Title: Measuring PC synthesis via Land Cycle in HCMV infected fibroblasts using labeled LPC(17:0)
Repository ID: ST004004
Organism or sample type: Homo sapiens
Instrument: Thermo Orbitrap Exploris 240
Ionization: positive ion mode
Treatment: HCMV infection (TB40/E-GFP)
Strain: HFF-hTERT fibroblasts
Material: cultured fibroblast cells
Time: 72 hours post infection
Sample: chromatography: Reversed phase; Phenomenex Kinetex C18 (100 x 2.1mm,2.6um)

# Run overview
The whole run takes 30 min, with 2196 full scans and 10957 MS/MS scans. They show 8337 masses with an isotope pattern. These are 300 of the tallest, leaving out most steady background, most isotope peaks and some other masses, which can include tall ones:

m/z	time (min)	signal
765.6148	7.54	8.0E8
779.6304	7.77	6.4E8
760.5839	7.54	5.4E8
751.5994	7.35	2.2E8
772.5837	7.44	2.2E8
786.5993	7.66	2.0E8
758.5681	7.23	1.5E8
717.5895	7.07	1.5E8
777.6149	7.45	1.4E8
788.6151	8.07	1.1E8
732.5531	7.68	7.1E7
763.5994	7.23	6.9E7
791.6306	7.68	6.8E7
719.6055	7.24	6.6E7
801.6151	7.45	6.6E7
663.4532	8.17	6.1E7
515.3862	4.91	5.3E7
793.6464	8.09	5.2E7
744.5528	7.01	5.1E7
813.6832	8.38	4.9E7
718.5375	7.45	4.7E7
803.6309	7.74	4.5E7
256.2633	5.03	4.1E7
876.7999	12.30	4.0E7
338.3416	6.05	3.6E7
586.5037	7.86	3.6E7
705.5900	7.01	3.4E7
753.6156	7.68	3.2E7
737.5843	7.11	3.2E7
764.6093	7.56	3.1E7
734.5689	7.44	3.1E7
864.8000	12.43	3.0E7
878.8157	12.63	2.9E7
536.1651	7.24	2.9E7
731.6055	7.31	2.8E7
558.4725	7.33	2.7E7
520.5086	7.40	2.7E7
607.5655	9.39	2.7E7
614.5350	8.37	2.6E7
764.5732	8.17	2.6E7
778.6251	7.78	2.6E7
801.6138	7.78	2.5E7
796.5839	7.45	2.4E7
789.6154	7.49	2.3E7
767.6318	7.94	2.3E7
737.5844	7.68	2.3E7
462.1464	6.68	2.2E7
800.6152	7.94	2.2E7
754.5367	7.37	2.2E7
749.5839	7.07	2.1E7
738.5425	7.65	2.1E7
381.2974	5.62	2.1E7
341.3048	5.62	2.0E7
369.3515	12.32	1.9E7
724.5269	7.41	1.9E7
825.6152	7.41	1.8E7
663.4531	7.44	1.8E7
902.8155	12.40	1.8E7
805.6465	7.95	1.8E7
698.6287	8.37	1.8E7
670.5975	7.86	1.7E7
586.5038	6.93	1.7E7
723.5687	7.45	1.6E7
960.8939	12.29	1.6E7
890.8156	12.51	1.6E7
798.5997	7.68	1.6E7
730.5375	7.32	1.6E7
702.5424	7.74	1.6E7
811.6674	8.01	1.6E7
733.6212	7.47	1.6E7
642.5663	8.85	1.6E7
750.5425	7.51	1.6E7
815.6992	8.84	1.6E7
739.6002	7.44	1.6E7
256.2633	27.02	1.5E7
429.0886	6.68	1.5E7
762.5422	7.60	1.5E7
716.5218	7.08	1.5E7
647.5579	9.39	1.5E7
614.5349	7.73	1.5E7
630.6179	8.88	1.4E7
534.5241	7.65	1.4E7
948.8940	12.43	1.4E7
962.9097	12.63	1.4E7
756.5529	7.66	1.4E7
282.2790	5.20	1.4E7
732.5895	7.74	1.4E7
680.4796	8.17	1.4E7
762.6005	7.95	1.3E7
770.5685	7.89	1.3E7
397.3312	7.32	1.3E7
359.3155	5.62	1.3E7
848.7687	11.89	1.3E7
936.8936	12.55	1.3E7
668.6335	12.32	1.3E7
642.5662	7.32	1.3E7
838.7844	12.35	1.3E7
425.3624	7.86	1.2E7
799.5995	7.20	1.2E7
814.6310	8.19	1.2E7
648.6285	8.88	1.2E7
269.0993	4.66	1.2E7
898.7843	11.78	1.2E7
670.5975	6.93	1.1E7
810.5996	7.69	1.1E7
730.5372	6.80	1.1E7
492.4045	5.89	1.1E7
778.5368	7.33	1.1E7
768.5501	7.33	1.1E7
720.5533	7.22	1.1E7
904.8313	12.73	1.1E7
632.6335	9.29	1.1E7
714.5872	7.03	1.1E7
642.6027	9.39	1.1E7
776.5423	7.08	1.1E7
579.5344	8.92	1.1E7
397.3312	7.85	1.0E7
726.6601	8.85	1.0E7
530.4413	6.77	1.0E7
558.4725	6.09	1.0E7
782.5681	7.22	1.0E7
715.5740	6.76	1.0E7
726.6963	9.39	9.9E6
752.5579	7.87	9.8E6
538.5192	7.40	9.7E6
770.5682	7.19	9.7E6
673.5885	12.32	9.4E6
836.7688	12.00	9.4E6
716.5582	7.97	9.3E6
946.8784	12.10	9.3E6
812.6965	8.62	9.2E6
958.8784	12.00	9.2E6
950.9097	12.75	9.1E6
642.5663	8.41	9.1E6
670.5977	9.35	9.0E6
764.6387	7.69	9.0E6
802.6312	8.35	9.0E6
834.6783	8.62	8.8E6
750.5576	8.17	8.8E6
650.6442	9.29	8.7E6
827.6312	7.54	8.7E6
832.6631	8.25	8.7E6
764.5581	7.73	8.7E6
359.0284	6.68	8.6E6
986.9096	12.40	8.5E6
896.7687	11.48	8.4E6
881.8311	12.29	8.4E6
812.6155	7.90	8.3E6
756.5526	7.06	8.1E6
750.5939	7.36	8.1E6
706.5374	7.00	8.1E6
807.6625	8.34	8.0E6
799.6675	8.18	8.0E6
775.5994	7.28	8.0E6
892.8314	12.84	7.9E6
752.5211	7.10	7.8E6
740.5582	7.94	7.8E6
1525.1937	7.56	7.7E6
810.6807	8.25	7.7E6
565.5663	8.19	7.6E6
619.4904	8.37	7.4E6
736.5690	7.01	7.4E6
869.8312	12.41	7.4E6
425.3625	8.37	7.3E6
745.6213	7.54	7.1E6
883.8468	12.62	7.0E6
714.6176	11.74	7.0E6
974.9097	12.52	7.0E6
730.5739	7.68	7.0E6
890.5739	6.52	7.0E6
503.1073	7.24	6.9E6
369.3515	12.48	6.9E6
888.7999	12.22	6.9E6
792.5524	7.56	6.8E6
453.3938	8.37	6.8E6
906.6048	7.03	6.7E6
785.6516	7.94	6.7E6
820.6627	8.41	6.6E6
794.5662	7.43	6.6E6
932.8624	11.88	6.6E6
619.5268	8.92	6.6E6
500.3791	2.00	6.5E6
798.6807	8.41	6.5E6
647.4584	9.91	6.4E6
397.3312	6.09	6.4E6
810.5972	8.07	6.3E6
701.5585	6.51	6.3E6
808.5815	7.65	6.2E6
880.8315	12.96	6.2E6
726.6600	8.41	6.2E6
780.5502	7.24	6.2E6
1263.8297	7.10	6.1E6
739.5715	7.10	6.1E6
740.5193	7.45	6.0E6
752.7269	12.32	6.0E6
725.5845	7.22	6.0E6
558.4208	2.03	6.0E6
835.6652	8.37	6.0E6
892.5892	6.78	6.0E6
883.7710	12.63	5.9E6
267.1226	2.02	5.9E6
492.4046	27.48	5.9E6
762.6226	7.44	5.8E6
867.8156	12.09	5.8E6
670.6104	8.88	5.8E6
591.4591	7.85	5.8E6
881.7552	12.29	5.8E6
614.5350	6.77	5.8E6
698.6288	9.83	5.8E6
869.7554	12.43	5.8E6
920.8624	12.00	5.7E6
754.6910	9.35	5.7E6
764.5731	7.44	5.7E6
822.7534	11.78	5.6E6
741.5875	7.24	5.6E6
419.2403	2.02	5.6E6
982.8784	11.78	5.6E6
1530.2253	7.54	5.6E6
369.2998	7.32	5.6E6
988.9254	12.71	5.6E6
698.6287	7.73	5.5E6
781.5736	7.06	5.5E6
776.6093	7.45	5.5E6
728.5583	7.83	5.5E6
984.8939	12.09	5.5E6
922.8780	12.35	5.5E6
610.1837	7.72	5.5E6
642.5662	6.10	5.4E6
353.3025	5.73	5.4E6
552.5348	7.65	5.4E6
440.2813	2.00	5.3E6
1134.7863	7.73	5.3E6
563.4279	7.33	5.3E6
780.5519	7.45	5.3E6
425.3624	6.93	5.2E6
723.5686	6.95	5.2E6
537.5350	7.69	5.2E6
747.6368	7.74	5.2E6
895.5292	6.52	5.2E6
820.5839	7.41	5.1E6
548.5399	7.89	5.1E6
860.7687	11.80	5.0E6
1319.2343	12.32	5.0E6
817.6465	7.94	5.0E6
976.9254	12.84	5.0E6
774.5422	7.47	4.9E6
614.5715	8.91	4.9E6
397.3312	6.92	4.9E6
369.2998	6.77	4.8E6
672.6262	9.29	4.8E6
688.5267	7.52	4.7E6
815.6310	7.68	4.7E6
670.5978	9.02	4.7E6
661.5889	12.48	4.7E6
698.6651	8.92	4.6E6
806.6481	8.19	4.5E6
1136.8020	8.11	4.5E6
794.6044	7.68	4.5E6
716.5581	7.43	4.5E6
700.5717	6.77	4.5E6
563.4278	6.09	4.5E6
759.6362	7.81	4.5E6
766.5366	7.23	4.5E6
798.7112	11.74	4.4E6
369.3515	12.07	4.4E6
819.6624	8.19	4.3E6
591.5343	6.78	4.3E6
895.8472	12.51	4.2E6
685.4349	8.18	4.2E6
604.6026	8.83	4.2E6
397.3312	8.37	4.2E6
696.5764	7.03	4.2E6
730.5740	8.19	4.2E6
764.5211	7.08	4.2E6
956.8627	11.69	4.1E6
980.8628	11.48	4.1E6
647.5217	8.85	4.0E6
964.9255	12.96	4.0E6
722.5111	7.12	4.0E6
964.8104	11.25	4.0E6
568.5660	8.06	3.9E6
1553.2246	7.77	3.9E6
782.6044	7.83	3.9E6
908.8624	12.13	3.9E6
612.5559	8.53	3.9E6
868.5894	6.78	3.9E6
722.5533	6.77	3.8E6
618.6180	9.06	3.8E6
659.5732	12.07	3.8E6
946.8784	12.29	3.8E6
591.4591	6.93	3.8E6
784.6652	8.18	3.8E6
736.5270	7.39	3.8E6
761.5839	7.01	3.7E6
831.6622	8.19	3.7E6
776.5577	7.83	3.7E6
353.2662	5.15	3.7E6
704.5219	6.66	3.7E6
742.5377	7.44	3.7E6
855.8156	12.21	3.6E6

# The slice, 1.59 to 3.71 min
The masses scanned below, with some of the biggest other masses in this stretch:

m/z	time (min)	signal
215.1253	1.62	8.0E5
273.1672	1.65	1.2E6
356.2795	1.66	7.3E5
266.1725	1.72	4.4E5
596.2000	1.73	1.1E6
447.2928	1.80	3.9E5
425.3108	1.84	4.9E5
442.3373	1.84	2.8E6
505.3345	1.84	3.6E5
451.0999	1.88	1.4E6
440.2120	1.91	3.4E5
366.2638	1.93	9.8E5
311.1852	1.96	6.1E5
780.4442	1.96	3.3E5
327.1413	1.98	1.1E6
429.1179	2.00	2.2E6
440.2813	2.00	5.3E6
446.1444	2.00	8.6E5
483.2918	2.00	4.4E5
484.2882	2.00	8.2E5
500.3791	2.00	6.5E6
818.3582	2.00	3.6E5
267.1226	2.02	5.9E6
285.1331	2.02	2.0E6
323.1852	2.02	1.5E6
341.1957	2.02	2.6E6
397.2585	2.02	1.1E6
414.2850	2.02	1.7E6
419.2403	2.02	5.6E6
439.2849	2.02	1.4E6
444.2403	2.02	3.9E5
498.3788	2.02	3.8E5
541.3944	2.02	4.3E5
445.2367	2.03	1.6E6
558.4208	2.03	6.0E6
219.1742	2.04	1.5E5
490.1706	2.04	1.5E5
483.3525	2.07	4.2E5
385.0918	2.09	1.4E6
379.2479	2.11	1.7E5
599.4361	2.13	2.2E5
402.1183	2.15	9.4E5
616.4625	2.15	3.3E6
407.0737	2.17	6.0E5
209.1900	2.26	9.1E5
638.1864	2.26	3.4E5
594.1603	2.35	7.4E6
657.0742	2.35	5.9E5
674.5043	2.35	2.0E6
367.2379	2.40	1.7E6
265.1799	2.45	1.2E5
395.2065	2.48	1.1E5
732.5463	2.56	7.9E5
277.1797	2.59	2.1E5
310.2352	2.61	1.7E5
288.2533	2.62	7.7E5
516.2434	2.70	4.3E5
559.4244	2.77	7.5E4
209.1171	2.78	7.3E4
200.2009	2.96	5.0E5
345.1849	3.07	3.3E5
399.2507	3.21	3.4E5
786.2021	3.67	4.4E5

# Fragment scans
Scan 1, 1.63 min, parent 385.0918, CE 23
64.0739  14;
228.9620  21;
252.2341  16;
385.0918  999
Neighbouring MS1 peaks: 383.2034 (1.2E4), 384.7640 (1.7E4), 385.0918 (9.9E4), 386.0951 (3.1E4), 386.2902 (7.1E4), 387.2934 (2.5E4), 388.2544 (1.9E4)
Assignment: Best ion formula, uncertain: C20H17O8+. A better scan would help confirm this.

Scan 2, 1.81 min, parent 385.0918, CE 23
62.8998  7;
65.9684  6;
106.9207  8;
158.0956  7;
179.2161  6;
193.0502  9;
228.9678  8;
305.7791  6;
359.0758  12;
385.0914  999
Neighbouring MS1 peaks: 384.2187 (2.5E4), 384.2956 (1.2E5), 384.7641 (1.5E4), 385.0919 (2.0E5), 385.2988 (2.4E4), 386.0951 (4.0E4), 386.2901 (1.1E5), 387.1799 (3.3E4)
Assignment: Best ion formula, uncertain: C20H17O8+. A better scan would help confirm this.

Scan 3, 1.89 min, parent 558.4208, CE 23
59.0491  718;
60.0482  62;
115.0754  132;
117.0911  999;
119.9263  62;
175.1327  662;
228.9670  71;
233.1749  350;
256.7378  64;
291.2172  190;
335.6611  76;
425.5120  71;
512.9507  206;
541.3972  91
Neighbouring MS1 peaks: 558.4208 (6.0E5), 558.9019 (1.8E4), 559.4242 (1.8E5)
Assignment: [M+NH4]+ of C27H56O10, probably PPG (9), CC(O)COC(C)COC(C)COC(C)COC(C)COC(C)COC(C)COC(C)COC(C)CO. (p = 0.86). Class: Organooxygen compounds.
Chance of each structure for C27H56O10 [M+NH4]+: 0.86 PPG (9), CC(O)COC(C)COC(C)COC(C)COC(C)COC(C)COC(C)COC(C)COC(C)CO; 0.14 not listed

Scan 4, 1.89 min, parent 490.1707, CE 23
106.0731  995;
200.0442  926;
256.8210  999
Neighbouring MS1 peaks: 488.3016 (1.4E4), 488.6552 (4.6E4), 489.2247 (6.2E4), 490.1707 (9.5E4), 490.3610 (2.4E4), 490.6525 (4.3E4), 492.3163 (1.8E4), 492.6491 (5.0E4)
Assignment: Best ion formula, uncertain: C24H28NO10+. This ion alone may not settle the call.

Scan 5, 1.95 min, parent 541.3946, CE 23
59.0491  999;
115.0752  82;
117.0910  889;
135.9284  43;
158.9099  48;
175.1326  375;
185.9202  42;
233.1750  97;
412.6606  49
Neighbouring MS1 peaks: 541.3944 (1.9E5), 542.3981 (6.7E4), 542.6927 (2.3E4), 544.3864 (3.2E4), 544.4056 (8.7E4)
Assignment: Appears at about the same time as scan 3, and the two masses fit one molecule, C27H56O10, as [M+NH4]+ there and [M+H]+ here. Putatively PPG (9) (C27H56O10, [M+H]+): CC(O)COC(C)COC(C)COC(C)COC(C)COC(C)COC(C)COC(C)COC(C)CO

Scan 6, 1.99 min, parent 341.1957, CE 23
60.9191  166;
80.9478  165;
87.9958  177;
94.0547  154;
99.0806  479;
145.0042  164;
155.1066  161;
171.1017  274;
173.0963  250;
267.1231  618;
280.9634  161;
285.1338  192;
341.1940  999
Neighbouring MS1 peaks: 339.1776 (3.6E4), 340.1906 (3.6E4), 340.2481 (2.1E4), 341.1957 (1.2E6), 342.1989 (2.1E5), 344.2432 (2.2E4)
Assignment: Neutral losses: C4H8 to 285.1338. Best ion formula, uncertain: C18H29O6+. This ion alone may not settle the call. (p = 0.79)

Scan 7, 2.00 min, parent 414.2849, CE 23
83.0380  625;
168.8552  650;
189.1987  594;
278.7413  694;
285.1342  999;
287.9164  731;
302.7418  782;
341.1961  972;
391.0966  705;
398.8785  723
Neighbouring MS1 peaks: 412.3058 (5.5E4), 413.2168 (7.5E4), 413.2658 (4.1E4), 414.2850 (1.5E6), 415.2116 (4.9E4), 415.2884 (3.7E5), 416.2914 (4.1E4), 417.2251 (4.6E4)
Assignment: Best ion formula, uncertain: C22H40NO6+. This ion alone may not settle the call. Some main peaks are unassigned, so the spectrum may be mixed.

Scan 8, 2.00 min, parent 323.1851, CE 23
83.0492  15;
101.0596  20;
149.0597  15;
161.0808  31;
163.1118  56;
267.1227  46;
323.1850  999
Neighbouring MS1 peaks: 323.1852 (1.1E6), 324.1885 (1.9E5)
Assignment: Best ion formula, uncertain: C18H27O5+. (p = 0.81)

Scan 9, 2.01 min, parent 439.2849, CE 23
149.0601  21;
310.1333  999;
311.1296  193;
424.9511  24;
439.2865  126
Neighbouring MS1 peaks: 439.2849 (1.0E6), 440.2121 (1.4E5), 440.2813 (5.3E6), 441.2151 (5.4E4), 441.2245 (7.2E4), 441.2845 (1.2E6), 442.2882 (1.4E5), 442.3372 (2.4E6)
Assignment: Ranked ion formulas (unconfirmed): C29H35N4+, score 0.21. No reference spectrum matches.

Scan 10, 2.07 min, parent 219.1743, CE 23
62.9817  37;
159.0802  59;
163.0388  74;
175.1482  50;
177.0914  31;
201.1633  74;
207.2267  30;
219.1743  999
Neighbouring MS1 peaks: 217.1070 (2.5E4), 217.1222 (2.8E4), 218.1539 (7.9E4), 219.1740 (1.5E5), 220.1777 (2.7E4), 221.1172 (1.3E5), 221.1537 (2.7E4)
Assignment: Neutral losses: H2O to 201.1633. The ion is C15H23O+. A better scan would help confirm this.

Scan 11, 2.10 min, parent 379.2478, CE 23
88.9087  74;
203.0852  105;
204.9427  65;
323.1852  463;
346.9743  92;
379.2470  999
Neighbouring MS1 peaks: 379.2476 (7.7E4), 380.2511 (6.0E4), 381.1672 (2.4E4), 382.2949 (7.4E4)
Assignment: Neutral losses: C4H8 to 323.1852. No formula scored well. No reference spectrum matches.

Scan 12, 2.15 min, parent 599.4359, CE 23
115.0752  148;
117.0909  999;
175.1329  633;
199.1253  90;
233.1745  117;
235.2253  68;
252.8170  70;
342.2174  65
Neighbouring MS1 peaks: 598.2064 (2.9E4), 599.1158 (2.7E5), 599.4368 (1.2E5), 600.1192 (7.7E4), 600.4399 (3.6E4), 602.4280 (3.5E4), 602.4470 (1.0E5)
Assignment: PPG (10), CC(O)COC(C)COC(C)COC(C)COC(C)COC(C)COC(C)COC(C)COC(C)COC(C)CO or a close isomer (C30H62O11, [M+H]+). (p = 0.94).
Chance of each structure for C30H62O11 [M+H]+: 0.49 PPG (10), CC(O)COC(C)COC(C)COC(C)COC(C)COC(C)COC(C)COC(C)COC(C)COC(C)CO; 0.09 CC(O)COC(C)COC(C)COC(C)COC(C)COCC(C)OCC(C)OCC(C)OCC(C)OCC(C)O; 0.42 not listed

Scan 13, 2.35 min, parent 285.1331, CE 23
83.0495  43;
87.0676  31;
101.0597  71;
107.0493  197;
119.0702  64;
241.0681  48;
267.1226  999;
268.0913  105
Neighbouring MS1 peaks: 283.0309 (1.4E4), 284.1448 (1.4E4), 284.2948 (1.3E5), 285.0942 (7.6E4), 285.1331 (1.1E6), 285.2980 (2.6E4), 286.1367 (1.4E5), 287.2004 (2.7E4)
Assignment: This mass peaks at the same time as that of scan 6, which has this ion among its fragments, so it may be a piece broken off in the ion source. From this scan alone: The ion is C14H21O6+. (p = 0.99)

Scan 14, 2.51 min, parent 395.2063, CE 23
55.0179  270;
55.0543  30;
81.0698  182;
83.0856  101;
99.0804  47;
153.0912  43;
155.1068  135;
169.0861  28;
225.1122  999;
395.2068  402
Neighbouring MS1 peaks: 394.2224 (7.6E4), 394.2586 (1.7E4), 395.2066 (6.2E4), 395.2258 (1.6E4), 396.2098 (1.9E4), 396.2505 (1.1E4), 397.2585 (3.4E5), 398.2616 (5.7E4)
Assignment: Best ion formula, uncertain: C21H31O7+. (p = 0.85)

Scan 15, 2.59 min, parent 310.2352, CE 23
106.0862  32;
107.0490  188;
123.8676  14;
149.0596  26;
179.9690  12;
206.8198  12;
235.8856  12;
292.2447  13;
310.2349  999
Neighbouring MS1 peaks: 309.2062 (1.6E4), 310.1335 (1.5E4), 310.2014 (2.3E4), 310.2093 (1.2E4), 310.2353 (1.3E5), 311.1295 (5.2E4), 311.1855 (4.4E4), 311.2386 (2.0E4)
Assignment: Tentatively Lauryl diethanolamide, CCCCCCCCCCCC(=O)N(CCO)CCO or a related isomer (C16H33NO3, [M+Na]+). (p = 0.63) Class: Fatty Acyls. This ion alone may not settle the call.

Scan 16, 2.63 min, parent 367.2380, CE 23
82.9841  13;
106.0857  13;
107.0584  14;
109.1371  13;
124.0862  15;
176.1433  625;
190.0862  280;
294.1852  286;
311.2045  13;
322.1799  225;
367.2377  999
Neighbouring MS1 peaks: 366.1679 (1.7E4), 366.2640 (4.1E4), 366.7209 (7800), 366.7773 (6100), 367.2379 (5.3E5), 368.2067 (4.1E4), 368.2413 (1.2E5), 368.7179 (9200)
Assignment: Best structure, with high confidence: 2-Benzyl-2-dimethylamino-1-(4-morpholinophenyl)-1-butanone, CCC(Cc1ccccc1)(C(=O)c1ccc(N2CCOCC2)cc1)N(C)C (C23H30N2O2, [M+H]+). (p = 0.93).
Chance of each structure for C23H30N2O2 [M+H]+: 0.93 2-Benzyl-2-dimethylamino-1-(4-morpholinophenyl)-1-butanone, CCC(Cc1ccccc1)(C(=O)c1ccc(N2CCOCC2)cc1)N(C)C; 0.07 not listed

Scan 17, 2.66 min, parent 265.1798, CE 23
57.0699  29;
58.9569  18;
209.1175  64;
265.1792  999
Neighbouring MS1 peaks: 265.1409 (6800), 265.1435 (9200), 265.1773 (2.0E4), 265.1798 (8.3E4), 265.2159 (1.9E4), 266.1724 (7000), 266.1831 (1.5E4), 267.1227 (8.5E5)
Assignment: The ion is C16H25O3+. (p = 0.96)

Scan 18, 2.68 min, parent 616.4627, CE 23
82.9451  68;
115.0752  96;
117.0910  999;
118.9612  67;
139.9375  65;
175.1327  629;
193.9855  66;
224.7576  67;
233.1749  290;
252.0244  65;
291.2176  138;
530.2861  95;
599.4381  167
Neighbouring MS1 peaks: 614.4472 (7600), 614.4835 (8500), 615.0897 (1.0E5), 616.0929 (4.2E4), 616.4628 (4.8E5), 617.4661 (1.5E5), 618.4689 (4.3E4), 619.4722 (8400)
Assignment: This mass peaks at the same time as that of scan 12, and together they fit one molecule, C30H62O11, as [M+H]+ there and [M+NH4]+ here. PPG (10), CC(O)COC(C)COC(C)COC(C)COC(C)COC(C)COC(C)COC(C)COC(C)COC(C)CO or a close isomer (C30H62O11, [M+NH4]+). (p = 0.91).
Chance of each structure for C30H62O11 [M+NH4]+: 0.46 PPG (10), CC(O)COC(C)COC(C)COC(C)COC(C)COC(C)COC(C)COC(C)COC(C)COC(C)CO; 0.10 CC(O)COC(C)COC(C)COC(C)COC(C)COCC(C)OCC(C)OCC(C)OCC(C)OCC(C)O; 0.44 not listed

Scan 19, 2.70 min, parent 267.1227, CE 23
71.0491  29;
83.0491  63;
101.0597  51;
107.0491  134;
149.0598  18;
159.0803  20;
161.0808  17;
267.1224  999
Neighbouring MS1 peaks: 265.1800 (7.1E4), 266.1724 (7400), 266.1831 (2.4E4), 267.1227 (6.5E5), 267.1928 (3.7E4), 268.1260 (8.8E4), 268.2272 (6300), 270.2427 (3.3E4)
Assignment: The ion is C14H19O5+. (p = 0.99)

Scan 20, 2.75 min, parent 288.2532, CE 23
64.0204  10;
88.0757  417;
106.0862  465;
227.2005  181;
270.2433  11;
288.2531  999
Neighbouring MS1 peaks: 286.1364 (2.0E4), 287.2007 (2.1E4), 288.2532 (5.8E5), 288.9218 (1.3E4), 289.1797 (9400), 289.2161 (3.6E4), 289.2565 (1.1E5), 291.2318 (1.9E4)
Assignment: Elutes with scan 15, and the two masses fit one molecule, C16H33NO3, as [M+Na]+ there and [M+H]+ here. Lauryl diethanolamide, CCCCCCCCCCCC(=O)N(CCO)CCO or a close isomer (C16H33NO3, [M+H]+). (p = 0.99).
Chance of each structure for C16H33NO3 [M+H]+: 0.16 Lauryl diethanolamide, CCCCCCCCCCCC(=O)N(CCO)CCO; 0.84 not listed

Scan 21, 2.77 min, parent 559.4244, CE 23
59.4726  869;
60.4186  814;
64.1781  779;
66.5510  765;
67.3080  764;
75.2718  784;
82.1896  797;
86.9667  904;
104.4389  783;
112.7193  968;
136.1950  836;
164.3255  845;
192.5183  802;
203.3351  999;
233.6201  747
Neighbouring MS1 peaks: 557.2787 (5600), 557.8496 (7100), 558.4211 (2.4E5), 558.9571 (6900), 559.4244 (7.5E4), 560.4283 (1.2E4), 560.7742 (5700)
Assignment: The ion is C27H60NO10+. What was isolated is the M+1 isotope of that ion.

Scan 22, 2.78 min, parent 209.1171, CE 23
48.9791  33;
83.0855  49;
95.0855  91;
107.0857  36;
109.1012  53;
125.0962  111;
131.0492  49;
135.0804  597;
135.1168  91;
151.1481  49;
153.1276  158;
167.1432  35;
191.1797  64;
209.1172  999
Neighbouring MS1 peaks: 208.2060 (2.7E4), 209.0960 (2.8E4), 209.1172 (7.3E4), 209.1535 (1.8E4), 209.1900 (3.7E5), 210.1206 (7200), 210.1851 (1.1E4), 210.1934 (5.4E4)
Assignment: The ion is C12H17O3+. (p = 0.99)

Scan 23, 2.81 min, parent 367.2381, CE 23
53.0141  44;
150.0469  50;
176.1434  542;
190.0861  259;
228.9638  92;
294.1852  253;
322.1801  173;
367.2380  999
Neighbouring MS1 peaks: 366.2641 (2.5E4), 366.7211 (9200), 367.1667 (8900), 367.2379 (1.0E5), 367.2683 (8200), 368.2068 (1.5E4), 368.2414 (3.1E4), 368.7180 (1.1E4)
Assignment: Best structure, with high confidence: 2-Benzyl-2-dimethylamino-1-(4-morpholinophenyl)-1-butanone, CCC(Cc1ccccc1)(C(=O)c1ccc(N2CCOCC2)cc1)N(C)C (C23H30N2O2, [M+H]+). (p = 0.93).
Chance of each structure for C23H30N2O2 [M+H]+: 0.93 2-Benzyl-2-dimethylamino-1-(4-morpholinophenyl)-1-butanone, CCC(Cc1ccccc1)(C(=O)c1ccc(N2CCOCC2)cc1)N(C)C; 0.07 not listed

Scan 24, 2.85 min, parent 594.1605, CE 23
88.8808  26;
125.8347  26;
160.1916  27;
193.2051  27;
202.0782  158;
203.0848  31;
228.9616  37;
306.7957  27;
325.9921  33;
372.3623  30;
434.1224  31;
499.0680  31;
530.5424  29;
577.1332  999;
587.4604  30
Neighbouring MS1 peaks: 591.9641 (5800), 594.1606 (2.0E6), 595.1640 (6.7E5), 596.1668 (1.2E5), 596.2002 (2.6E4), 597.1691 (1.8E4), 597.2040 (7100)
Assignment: Neutral losses: NH3 to 577.1332. Best ion formula, uncertain: C30H28NO12+. A better scan would help confirm this. (p = 0.70)

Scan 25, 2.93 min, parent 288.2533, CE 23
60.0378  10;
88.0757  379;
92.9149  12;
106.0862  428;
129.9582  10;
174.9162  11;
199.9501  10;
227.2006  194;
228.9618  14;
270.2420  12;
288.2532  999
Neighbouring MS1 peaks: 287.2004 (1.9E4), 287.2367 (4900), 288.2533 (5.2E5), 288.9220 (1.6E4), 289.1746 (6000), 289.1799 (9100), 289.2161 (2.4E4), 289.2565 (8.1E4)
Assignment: This mass peaks at the same time as that of scan 15, and the two masses fit one molecule, C16H33NO3, as [M+Na]+ there and [M+H]+ here. Lauryl diethanolamide, CCCCCCCCCCCC(=O)N(CCO)CCO or a close isomer (C16H33NO3, [M+H]+). (p = 0.99).
Chance of each structure for C16H33NO3 [M+H]+: 0.16 Lauryl diethanolamide, CCCCCCCCCCCC(=O)N(CCO)CCO; 0.84 not listed

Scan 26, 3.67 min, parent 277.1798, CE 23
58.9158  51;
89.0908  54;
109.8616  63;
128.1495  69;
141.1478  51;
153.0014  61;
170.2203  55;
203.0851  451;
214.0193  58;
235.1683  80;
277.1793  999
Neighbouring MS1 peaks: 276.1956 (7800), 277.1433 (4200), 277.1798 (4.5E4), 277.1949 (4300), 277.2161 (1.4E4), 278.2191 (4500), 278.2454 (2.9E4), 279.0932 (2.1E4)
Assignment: Neutral losses: C2H2O to 235.1683. Best ion formula, uncertain: C17H25O3+. A better scan would help confirm this.

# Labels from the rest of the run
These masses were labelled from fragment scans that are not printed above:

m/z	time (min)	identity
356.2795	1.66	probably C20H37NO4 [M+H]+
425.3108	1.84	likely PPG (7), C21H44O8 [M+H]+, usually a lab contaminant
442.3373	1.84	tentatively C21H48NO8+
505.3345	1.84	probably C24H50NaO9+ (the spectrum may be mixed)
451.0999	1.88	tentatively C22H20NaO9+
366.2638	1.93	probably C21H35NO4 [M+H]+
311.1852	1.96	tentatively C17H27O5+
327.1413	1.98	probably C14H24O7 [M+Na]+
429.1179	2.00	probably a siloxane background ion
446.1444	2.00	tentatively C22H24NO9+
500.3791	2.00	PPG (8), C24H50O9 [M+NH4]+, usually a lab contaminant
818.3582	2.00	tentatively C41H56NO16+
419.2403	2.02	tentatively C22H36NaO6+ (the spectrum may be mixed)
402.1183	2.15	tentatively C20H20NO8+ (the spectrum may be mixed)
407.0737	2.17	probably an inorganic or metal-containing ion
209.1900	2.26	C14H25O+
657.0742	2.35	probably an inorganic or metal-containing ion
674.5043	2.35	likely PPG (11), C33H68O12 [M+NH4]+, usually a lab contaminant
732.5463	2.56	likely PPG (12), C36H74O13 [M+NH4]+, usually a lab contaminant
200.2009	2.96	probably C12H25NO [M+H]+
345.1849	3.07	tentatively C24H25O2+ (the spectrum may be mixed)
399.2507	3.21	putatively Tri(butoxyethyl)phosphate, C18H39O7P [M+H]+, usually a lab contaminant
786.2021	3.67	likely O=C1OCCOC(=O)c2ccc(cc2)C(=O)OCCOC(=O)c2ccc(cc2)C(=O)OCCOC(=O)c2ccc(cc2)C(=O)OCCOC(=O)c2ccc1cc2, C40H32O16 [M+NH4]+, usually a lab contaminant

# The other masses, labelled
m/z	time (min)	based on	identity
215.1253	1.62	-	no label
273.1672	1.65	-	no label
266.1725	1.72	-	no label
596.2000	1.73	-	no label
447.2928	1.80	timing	probably [M+Na]+ of the molecule that gives 425.3108 (likely PPG (7)), usually a lab contaminant
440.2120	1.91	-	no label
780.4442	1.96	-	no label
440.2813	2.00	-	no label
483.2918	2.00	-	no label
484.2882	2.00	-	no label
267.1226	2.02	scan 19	C14H19O5+
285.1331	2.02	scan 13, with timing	C14H21O6+, probably an in-source fragment of the molecule that gives 341.1957 (tentatively C18H29O6+)
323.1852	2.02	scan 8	tentatively C18H27O5+
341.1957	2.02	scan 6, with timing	C18H29O6+, probably an in-source fragment of the molecule that gives 414.2850 (tentatively C22H40NO6+)
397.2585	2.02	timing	probably [M+H]+ of the molecule that gives 419.2403 (tentatively C22H36O6)
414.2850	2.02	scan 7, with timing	probably [M+NH4]+ of the molecule that gives 419.2403 (tentatively C22H36O6)
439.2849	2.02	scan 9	no label
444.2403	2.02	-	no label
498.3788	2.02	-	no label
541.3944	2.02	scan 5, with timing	probably [M+H]+ of the molecule that gives 558.4208 (likely PPG (9)), usually a lab contaminant
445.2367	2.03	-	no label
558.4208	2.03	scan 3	likely PPG (9), C27H56O10 [M+NH4]+, usually a lab contaminant
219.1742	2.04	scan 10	probably C15H23O+
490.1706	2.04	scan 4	tentatively C24H28NO10+
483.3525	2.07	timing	probably [M+H]+ of the molecule that gives 500.3791 (PPG (8)), usually a lab contaminant
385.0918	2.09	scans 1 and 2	tentatively C20H17O8+
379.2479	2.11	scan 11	no label
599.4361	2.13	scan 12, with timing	probably [M+H]+ of the molecule that gives 616.4625 (PPG (10) or an isomer), usually a lab contaminant
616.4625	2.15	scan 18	PPG (10) or an isomer, C30H62O11 [M+NH4]+, usually a lab contaminant
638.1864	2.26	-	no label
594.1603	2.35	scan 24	tentatively C30H28NO12+
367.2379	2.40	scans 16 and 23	2-Benzyl-2-dimethylamino-1-(4-morpholinophenyl)-1-butanone, C23H30N2O2 [M+H]+, usually a lab contaminant
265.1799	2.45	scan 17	C16H25O3+
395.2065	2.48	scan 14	tentatively C21H31O7+
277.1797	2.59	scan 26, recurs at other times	tentatively C17H25O3+ (perhaps background, or a peak's tail)
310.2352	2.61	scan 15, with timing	probably [M+Na]+ of the molecule that gives 288.2533 (Lauryl diethanolamide or an isomer), usually a lab contaminant
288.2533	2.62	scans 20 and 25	Lauryl diethanolamide or an isomer, C16H33NO3 [M+H]+, usually a lab contaminant
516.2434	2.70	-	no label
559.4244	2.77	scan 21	perhaps an isotope peak of C27H60NO10+
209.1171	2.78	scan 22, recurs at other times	C12H17O3+ (perhaps background, or a peak's tail)

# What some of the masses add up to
- At 1.84 min, 2 masses probably come from one molecule, likely PPG (7) (C21H44O8), usually a lab contaminant: 425.3108 [M+H]+ and 447.2928 [M+Na]+.
- At 2.00 min, 2 masses probably come from one molecule, PPG (8) (C24H50O9), usually a lab contaminant: 500.3791 [M+NH4]+ and 483.3525 [M+H]+.
- At 2.02 min, 3 masses probably come from one molecule, C22H36O6: 419.2403 [M+Na]+, 397.2585 [M+H]+ and 414.2850 [M+NH4]+.
- At 2.03 min, 2 masses probably come from one molecule, likely PPG (9) (C27H56O10), usually a lab contaminant: 558.4208 [M+NH4]+ and 541.3944 [M+H]+.
- At 2.15 min, 2 masses probably come from one molecule, PPG (10) or an isomer (C30H62O11), usually a lab contaminant: 616.4625 [M+NH4]+ and 599.4361 [M+H]+.
- At 2.62 min, 2 masses probably come from one molecule, Lauryl diethanolamide or an isomer (C16H33NO3), usually a lab contaminant: 288.2533 [M+H]+ and 310.2352 [M+Na]+.